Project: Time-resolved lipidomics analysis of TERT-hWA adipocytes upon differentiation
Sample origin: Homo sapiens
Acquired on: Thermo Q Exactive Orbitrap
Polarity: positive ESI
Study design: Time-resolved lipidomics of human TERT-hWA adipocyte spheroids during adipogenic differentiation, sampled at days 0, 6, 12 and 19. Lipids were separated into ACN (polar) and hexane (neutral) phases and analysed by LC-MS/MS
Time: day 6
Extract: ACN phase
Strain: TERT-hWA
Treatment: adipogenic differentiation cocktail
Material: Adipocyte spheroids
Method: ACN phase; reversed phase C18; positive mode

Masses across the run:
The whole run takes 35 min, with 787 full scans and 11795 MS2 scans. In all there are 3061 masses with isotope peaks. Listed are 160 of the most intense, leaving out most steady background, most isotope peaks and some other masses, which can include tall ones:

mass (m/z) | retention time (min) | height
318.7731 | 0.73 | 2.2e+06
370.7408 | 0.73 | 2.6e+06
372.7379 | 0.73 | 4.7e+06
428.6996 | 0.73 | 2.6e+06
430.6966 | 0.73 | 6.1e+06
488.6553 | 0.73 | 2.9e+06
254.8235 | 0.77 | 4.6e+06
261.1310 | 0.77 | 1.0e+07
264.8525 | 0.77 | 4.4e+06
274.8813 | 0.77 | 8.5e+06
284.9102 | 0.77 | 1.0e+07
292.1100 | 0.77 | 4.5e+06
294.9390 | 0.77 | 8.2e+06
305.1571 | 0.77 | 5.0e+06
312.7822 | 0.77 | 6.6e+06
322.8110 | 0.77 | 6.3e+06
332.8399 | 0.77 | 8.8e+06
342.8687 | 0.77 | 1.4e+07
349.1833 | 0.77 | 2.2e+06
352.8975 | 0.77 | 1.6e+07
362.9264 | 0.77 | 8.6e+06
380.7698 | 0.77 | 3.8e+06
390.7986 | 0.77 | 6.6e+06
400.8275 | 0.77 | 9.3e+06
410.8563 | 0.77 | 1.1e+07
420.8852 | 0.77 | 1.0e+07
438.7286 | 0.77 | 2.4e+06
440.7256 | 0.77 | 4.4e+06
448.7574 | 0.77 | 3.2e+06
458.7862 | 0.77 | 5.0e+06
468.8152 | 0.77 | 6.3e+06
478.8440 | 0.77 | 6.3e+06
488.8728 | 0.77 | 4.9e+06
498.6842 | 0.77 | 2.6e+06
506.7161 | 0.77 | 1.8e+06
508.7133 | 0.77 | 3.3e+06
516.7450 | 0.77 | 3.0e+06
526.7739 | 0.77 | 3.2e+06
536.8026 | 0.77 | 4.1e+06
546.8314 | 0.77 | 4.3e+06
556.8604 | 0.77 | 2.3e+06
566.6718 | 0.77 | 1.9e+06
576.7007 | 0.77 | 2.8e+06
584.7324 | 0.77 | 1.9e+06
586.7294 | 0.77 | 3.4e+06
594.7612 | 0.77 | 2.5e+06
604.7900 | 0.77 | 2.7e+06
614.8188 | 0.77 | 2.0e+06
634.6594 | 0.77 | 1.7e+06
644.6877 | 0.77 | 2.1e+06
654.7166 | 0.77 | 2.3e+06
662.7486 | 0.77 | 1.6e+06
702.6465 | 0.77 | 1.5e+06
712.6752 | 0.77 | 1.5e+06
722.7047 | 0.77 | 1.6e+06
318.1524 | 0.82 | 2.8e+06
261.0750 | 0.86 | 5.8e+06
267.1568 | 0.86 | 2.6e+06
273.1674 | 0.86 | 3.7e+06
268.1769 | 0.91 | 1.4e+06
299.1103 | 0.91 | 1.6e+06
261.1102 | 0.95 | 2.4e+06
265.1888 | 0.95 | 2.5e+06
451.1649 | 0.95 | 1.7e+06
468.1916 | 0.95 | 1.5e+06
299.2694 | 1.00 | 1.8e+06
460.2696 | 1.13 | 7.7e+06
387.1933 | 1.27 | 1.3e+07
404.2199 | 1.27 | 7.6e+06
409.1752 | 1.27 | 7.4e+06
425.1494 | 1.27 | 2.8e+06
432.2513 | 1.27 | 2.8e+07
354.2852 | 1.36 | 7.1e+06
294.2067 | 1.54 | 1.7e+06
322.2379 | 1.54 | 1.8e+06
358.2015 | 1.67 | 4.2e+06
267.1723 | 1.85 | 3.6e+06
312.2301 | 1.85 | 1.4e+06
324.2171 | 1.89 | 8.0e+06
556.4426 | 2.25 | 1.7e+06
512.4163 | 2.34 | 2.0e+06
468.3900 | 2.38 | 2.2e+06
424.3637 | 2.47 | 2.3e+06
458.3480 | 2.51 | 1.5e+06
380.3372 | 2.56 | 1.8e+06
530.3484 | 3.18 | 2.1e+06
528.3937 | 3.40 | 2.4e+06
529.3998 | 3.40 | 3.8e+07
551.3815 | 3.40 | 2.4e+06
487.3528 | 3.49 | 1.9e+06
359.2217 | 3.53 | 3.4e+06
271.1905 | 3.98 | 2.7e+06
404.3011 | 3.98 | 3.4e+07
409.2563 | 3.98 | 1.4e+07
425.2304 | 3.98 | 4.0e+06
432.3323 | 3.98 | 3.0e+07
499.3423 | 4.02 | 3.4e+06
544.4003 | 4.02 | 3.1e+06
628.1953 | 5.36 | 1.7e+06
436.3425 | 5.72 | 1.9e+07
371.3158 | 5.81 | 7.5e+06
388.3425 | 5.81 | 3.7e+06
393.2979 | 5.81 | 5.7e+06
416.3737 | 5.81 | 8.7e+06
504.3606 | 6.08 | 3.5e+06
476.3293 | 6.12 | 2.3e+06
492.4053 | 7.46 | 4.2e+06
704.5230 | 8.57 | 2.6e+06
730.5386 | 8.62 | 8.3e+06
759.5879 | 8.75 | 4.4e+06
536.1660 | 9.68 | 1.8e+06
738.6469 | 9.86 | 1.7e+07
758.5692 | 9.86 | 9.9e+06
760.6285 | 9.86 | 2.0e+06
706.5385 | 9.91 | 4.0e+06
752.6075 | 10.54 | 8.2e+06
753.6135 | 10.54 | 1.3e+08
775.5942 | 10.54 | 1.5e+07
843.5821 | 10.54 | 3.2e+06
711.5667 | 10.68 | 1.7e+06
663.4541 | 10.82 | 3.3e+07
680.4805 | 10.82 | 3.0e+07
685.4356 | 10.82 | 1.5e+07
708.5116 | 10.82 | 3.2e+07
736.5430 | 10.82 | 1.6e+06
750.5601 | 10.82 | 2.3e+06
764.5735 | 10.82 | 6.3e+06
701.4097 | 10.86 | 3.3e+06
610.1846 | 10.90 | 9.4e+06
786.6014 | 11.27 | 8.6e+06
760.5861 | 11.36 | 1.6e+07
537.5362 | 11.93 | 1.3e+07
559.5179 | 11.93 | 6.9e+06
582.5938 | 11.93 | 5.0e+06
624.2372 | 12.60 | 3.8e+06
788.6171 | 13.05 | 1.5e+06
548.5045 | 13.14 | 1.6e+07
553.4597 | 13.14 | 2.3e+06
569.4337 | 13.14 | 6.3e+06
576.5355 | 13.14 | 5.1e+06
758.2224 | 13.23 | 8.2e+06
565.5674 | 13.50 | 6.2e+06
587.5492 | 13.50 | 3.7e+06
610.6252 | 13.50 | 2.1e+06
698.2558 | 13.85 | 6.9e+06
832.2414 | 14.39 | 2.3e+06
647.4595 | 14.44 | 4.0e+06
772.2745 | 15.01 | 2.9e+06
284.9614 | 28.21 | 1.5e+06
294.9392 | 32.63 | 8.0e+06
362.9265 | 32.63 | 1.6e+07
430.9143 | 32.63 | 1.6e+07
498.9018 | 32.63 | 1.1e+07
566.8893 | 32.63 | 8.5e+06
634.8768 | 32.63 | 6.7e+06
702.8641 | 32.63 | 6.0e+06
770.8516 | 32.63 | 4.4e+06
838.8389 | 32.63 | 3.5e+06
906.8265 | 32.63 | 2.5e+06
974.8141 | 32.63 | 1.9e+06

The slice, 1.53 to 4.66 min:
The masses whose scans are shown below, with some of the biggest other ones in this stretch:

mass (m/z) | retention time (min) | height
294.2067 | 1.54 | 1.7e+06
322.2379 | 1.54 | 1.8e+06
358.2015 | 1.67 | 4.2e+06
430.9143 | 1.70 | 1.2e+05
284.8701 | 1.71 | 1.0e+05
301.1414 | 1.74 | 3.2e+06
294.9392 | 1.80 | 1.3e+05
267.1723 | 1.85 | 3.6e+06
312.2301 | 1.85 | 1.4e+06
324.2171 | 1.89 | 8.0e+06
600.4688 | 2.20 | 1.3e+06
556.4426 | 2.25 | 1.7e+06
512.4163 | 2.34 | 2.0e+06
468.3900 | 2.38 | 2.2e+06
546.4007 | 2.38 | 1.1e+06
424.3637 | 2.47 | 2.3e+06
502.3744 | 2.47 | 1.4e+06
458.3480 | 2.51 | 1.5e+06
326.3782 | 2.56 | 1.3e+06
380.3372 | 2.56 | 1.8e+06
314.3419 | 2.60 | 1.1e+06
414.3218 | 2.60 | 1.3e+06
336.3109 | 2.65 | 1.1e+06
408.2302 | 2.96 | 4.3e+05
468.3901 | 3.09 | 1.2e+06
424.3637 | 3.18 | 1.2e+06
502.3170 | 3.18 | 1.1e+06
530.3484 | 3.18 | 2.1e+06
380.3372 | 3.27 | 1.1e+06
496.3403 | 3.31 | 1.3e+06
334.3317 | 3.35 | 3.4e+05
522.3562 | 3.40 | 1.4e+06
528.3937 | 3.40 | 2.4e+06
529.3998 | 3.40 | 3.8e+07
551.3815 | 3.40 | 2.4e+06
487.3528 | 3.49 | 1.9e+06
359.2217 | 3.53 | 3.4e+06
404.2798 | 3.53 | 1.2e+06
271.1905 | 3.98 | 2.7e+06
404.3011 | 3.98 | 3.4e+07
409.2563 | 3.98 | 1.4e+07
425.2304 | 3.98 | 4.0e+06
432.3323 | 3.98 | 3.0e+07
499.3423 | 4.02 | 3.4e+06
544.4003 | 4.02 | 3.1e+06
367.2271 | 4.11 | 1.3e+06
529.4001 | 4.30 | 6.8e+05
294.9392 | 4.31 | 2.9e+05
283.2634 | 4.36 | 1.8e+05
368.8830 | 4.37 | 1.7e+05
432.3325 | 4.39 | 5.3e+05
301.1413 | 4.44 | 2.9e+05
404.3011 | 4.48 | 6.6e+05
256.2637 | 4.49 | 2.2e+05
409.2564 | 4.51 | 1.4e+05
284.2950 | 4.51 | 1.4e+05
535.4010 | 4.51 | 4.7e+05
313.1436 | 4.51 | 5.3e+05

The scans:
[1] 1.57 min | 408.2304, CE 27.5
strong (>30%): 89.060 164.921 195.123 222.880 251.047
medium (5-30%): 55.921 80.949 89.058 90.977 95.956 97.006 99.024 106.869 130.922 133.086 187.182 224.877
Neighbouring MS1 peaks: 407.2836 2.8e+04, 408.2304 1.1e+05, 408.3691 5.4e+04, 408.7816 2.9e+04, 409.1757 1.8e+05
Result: Small ions: 133.086 C6H13O3+, 89.060 C4H9O2+. Possible markers: 133.086 (polyethylene glycol unit), 89.060 (polyethylene glycol unit).

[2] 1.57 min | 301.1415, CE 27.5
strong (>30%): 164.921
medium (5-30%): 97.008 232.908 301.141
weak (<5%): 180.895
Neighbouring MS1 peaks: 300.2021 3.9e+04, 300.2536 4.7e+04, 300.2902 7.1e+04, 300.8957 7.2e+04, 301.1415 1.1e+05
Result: The ion is C16H22NaO4+. Another ion of the same compound would help confirm this. Some main peaks are unassigned, so the spectrum may be mixed. The spectrum may be mixed.

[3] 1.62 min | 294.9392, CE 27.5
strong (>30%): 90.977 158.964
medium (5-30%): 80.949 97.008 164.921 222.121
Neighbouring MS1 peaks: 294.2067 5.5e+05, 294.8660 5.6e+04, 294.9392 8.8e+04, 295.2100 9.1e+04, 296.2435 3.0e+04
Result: Reads as salt cluster ion. The spectrum may be mixed.

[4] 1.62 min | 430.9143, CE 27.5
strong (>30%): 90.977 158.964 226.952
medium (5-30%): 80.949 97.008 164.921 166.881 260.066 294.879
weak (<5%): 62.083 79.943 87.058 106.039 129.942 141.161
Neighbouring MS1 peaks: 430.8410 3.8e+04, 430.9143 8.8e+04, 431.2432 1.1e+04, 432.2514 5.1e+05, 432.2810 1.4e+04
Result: Reads as salt cluster ion.

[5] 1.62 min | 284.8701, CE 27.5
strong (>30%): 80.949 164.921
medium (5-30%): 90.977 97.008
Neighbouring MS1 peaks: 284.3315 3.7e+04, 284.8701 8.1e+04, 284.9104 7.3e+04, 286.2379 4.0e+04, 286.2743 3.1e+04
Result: Reads as inorganic or metal-containing ion. The spectrum may be mixed.

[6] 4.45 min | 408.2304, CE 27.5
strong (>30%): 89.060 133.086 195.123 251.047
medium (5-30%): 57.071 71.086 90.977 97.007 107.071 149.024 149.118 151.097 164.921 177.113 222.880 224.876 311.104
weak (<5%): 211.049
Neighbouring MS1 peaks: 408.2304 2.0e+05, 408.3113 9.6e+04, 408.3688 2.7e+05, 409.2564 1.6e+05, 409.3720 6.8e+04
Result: Small ions: 151.097 C6H15O4+, 149.118 C7H17O3+, 133.086 C6H13O3+, 107.071 C4H11O3+, 89.060 C4H9O2+. Possible markers: 133.086 (polyethylene glycol unit), 89.060 (polyethylene glycol unit). The spectrum may be mixed.

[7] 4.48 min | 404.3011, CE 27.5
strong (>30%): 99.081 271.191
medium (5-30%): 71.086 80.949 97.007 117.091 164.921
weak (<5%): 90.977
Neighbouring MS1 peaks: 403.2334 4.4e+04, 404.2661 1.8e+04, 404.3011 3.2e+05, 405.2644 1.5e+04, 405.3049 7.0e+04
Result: Tentatively Tricaproin (C6:0), CCCCCC(=O)OCC(COC(=O)CCCCC)OC(=O)CCCCC (C21H38O6, [M+NH4]+).
Structure candidates for C21H38O6 [M+NH4]+, most likely first:
- Tricaproin (C6:0), CCCCCC(=O)OCC(COC(=O)CCCCC)OC(=O)CCCCC (61%)
- other (39%)

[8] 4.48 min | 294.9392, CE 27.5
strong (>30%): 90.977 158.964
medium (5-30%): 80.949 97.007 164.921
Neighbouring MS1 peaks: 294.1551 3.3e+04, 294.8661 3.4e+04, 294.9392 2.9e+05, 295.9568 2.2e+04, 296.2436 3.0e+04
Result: Reads as salt cluster ion.

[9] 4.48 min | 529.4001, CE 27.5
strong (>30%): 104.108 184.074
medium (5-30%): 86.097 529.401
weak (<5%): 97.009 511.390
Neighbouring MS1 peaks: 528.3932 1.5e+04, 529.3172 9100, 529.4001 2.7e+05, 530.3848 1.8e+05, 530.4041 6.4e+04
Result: Small ions: 104.108 C5H14NO+, 86.097 C5H12N+. Possible markers: 104.108 (choline).

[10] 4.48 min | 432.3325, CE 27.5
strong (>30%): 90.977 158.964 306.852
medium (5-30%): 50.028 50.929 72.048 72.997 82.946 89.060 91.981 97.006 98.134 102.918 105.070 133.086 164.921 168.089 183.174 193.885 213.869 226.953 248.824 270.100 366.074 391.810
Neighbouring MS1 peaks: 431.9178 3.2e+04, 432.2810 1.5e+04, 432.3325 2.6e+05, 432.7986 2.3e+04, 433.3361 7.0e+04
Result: Small ions: 133.086 C6H13O3+, 105.070 C8H9+. Possible markers: 133.086 (polyethylene glycol unit).

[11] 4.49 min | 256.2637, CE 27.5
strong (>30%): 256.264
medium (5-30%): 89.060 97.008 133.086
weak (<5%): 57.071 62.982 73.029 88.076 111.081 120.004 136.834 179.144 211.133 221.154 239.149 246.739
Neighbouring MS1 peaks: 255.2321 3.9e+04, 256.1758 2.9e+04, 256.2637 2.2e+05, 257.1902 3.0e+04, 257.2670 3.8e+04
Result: Tentative composition C16H34NO+. The call may need more than this one scan.

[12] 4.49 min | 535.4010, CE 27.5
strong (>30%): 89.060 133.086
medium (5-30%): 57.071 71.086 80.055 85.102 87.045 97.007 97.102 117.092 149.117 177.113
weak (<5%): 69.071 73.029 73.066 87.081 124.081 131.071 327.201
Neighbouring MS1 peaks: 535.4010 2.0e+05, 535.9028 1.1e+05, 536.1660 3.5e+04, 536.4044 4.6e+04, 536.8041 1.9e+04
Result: Reads as multiply charged ion. Another ion of the same compound would help confirm this.

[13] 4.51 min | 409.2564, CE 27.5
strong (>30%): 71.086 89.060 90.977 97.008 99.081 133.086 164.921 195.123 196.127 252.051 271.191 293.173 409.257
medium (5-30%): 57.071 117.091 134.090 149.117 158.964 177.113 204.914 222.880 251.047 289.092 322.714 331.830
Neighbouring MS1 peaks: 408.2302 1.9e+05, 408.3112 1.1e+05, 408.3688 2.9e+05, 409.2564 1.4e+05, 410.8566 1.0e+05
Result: Fragments: 271.191 C15H27O4+, 195.123 C8H19O5+, 99.081 C6H11O+, 71.086 C5H11+. [M+Na]+ of C21H38O6; a weak lead is Tricaproin (C6:0), CCCCCC(=O)OCC(COC(=O)CCCCC)OC(=O)CCCCC or something close to it. The spectrum may be mixed.
Structure candidates for C21H38O6 [M+Na]+, most likely first:
- Tricaproin (C6:0), CCCCCC(=O)OCC(COC(=O)CCCCC)OC(=O)CCCCC (47%)
- 1,1-di(hexanoyloxy)propyl hexanoate, CCCCCC(=O)OC(CC)(OC(=O)CCCCC)OC(=O)CCCCC (3%)
- other (50%)

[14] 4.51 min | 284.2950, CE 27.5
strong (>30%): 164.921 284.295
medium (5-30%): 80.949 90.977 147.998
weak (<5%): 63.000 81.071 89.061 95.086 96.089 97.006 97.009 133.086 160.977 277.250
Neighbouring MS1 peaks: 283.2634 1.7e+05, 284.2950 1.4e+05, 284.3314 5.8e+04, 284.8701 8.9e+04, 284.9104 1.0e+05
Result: Not annotated. The spectrum may be mixed.

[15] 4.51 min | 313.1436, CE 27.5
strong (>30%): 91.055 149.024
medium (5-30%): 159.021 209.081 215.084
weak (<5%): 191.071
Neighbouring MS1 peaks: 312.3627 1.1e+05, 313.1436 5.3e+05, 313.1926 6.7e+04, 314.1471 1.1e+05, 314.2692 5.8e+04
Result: Assigned product ions: 209.081 C11H13O4+, 149.024 C8H5O3+, 91.055 C7H7+. Likely Benzyl butyl phthalate, CCCCOC(=O)c1ccccc1C(=O)OCc1ccccc1 or a close isomer (C19H20O4, [M+H]+).

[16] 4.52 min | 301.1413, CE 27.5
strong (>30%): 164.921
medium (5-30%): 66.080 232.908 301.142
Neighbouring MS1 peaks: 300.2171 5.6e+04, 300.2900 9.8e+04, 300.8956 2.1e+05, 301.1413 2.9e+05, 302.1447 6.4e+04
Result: The ion is C16H22NaO4+. Another ion of the same compound would help confirm this. Some main peaks are unassigned, so the spectrum may be mixed.

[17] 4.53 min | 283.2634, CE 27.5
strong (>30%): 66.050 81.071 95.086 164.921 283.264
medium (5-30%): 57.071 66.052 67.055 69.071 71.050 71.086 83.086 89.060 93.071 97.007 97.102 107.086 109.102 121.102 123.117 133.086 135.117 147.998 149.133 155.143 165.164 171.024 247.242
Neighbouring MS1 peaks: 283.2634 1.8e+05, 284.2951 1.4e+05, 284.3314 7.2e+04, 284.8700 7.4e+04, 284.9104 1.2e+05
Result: Mass differences fit 2 H2O to 247.242. Peaks explained: 109.102 C8H13+, 97.102 C7H13+, 95.086 C7H11+, 83.086 C6H11+, 81.071 C6H9+, 69.071 C5H9+. C18H35O2+; most likely C18H34O2 as [M+H]+. No structure assigned.

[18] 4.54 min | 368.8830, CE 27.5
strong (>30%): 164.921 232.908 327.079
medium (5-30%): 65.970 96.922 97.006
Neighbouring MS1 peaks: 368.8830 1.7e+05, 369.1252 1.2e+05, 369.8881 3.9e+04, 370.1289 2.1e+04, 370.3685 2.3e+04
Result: Reads as inorganic or metal-containing ion. The spectrum may be mixed.

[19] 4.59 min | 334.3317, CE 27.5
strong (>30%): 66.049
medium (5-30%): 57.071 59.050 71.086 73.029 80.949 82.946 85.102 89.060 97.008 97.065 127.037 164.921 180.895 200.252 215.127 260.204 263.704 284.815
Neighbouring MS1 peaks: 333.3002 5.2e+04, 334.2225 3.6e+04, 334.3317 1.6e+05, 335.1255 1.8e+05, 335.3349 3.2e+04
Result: Tentative composition C19H44NO3+. This scan alone may not settle the call. Some main peaks are unassigned, so the spectrum may be mixed.

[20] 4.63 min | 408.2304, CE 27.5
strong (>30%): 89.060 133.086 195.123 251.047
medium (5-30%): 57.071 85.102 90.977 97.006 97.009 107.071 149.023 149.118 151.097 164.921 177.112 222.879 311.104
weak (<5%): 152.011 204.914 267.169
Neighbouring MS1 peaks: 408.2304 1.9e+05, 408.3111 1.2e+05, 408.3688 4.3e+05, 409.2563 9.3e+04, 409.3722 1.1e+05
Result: Small ions: 151.097 C6H15O4+, 149.118 C7H17O3+, 133.086 C6H13O3+, 107.071 C4H11O3+, 89.060 C4H9O2+. Possible markers: 133.086 (polyethylene glycol unit), 89.060 (polyethylene glycol unit). The spectrum may be mixed.

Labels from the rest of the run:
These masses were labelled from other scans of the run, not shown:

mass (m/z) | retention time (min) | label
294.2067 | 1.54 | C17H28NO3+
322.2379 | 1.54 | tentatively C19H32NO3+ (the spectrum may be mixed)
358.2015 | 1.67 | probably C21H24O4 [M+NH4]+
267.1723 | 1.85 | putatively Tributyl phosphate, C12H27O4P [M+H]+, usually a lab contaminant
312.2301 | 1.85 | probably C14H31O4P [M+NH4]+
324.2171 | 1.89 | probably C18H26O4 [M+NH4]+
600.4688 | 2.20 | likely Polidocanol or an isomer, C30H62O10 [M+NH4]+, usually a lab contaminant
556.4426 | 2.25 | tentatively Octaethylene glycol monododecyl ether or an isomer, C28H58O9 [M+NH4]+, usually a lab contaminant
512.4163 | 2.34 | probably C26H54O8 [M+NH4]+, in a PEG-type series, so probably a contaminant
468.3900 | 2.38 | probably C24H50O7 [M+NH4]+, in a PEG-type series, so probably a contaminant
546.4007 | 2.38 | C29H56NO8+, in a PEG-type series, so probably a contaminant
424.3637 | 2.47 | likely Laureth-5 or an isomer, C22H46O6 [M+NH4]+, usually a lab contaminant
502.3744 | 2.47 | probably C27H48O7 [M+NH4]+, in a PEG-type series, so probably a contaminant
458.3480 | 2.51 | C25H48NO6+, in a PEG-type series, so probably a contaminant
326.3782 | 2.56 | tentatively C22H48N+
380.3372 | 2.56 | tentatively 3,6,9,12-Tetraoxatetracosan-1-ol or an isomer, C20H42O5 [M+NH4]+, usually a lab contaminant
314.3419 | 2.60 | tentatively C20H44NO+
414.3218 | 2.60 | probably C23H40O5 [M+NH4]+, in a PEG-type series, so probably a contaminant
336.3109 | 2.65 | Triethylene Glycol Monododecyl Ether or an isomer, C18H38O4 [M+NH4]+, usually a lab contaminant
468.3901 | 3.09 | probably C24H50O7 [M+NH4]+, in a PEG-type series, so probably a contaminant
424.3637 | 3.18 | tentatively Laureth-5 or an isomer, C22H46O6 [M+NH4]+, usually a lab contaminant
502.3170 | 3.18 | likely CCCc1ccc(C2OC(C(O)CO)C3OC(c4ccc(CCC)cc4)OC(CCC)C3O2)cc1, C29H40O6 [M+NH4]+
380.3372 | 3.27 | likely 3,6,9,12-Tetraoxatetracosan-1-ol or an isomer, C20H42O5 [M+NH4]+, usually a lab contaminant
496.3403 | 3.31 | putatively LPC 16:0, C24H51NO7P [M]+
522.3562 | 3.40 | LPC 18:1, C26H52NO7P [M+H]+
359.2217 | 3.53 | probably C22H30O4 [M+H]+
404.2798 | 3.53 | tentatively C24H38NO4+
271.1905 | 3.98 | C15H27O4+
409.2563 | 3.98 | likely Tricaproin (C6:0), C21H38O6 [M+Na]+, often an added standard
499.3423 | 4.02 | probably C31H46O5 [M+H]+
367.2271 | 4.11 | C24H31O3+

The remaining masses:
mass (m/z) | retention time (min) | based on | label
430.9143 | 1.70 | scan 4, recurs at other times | probably a salt cluster ion (perhaps background, or a peak's tail)
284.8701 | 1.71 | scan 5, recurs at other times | probably an inorganic or metal-containing ion (perhaps background, or a peak's tail)
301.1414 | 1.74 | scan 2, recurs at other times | probably C16H22NaO4+ (the spectrum may be mixed) (perhaps background, or a peak's tail)
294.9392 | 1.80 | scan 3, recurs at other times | probably a salt cluster ion (perhaps background, or a peak's tail)
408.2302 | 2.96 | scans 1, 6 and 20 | not assigned
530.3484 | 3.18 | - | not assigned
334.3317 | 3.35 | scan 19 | tentatively C19H44NO3+ (the spectrum may be mixed)
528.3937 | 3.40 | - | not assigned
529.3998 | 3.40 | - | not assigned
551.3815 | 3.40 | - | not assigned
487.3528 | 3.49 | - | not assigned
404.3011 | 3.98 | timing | probably [M+NH4]+ of the molecule that gives 409.2563 (likely Tricaproin (C6:0)), often an added standard
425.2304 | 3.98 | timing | probably [M+K]+ of the molecule that gives 409.2563 (likely Tricaproin (C6:0)), often an added standard
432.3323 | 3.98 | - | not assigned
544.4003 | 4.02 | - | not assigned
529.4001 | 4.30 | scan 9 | not assigned
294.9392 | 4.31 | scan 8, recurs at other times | probably a salt cluster ion (perhaps background, or a peak's tail)
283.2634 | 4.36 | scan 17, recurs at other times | probably C18H34O2 [M+H]+ (perhaps background, or a peak's tail)
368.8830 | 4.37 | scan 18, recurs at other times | probably an inorganic or metal-containing ion (perhaps background, or a peak's tail)
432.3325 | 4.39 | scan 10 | not assigned
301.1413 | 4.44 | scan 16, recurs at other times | probably C16H22NaO4+ (the spectrum may be mixed) (perhaps background, or a peak's tail)
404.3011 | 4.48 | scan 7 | tentatively Tricaproin (C6:0), C21H38O6 [M+NH4]+, often an added standard
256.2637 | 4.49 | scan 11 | tentatively C16H34NO+
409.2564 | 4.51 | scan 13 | tentatively Tricaproin (C6:0) or an isomer, C21H38O6 [M+Na]+ (the spectrum may be mixed), often an added standard
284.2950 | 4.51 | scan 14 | not assigned
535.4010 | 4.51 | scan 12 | probably a multiply charged ion, in a PEG-type series, so probably a contaminant
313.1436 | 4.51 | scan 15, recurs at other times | likely Benzyl butyl phthalate or an isomer, C19H20O4 [M+H]+, usually a lab contaminant (perhaps background, or a peak's tail)

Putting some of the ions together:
- At 3.98 min, 3 masses probably come from one molecule, likely Tricaproin (C6:0) (C21H38O6), often an added standard: 409.2563 [M+Na]+, 404.3011 [M+NH4]+ and 425.2304 [M+K]+.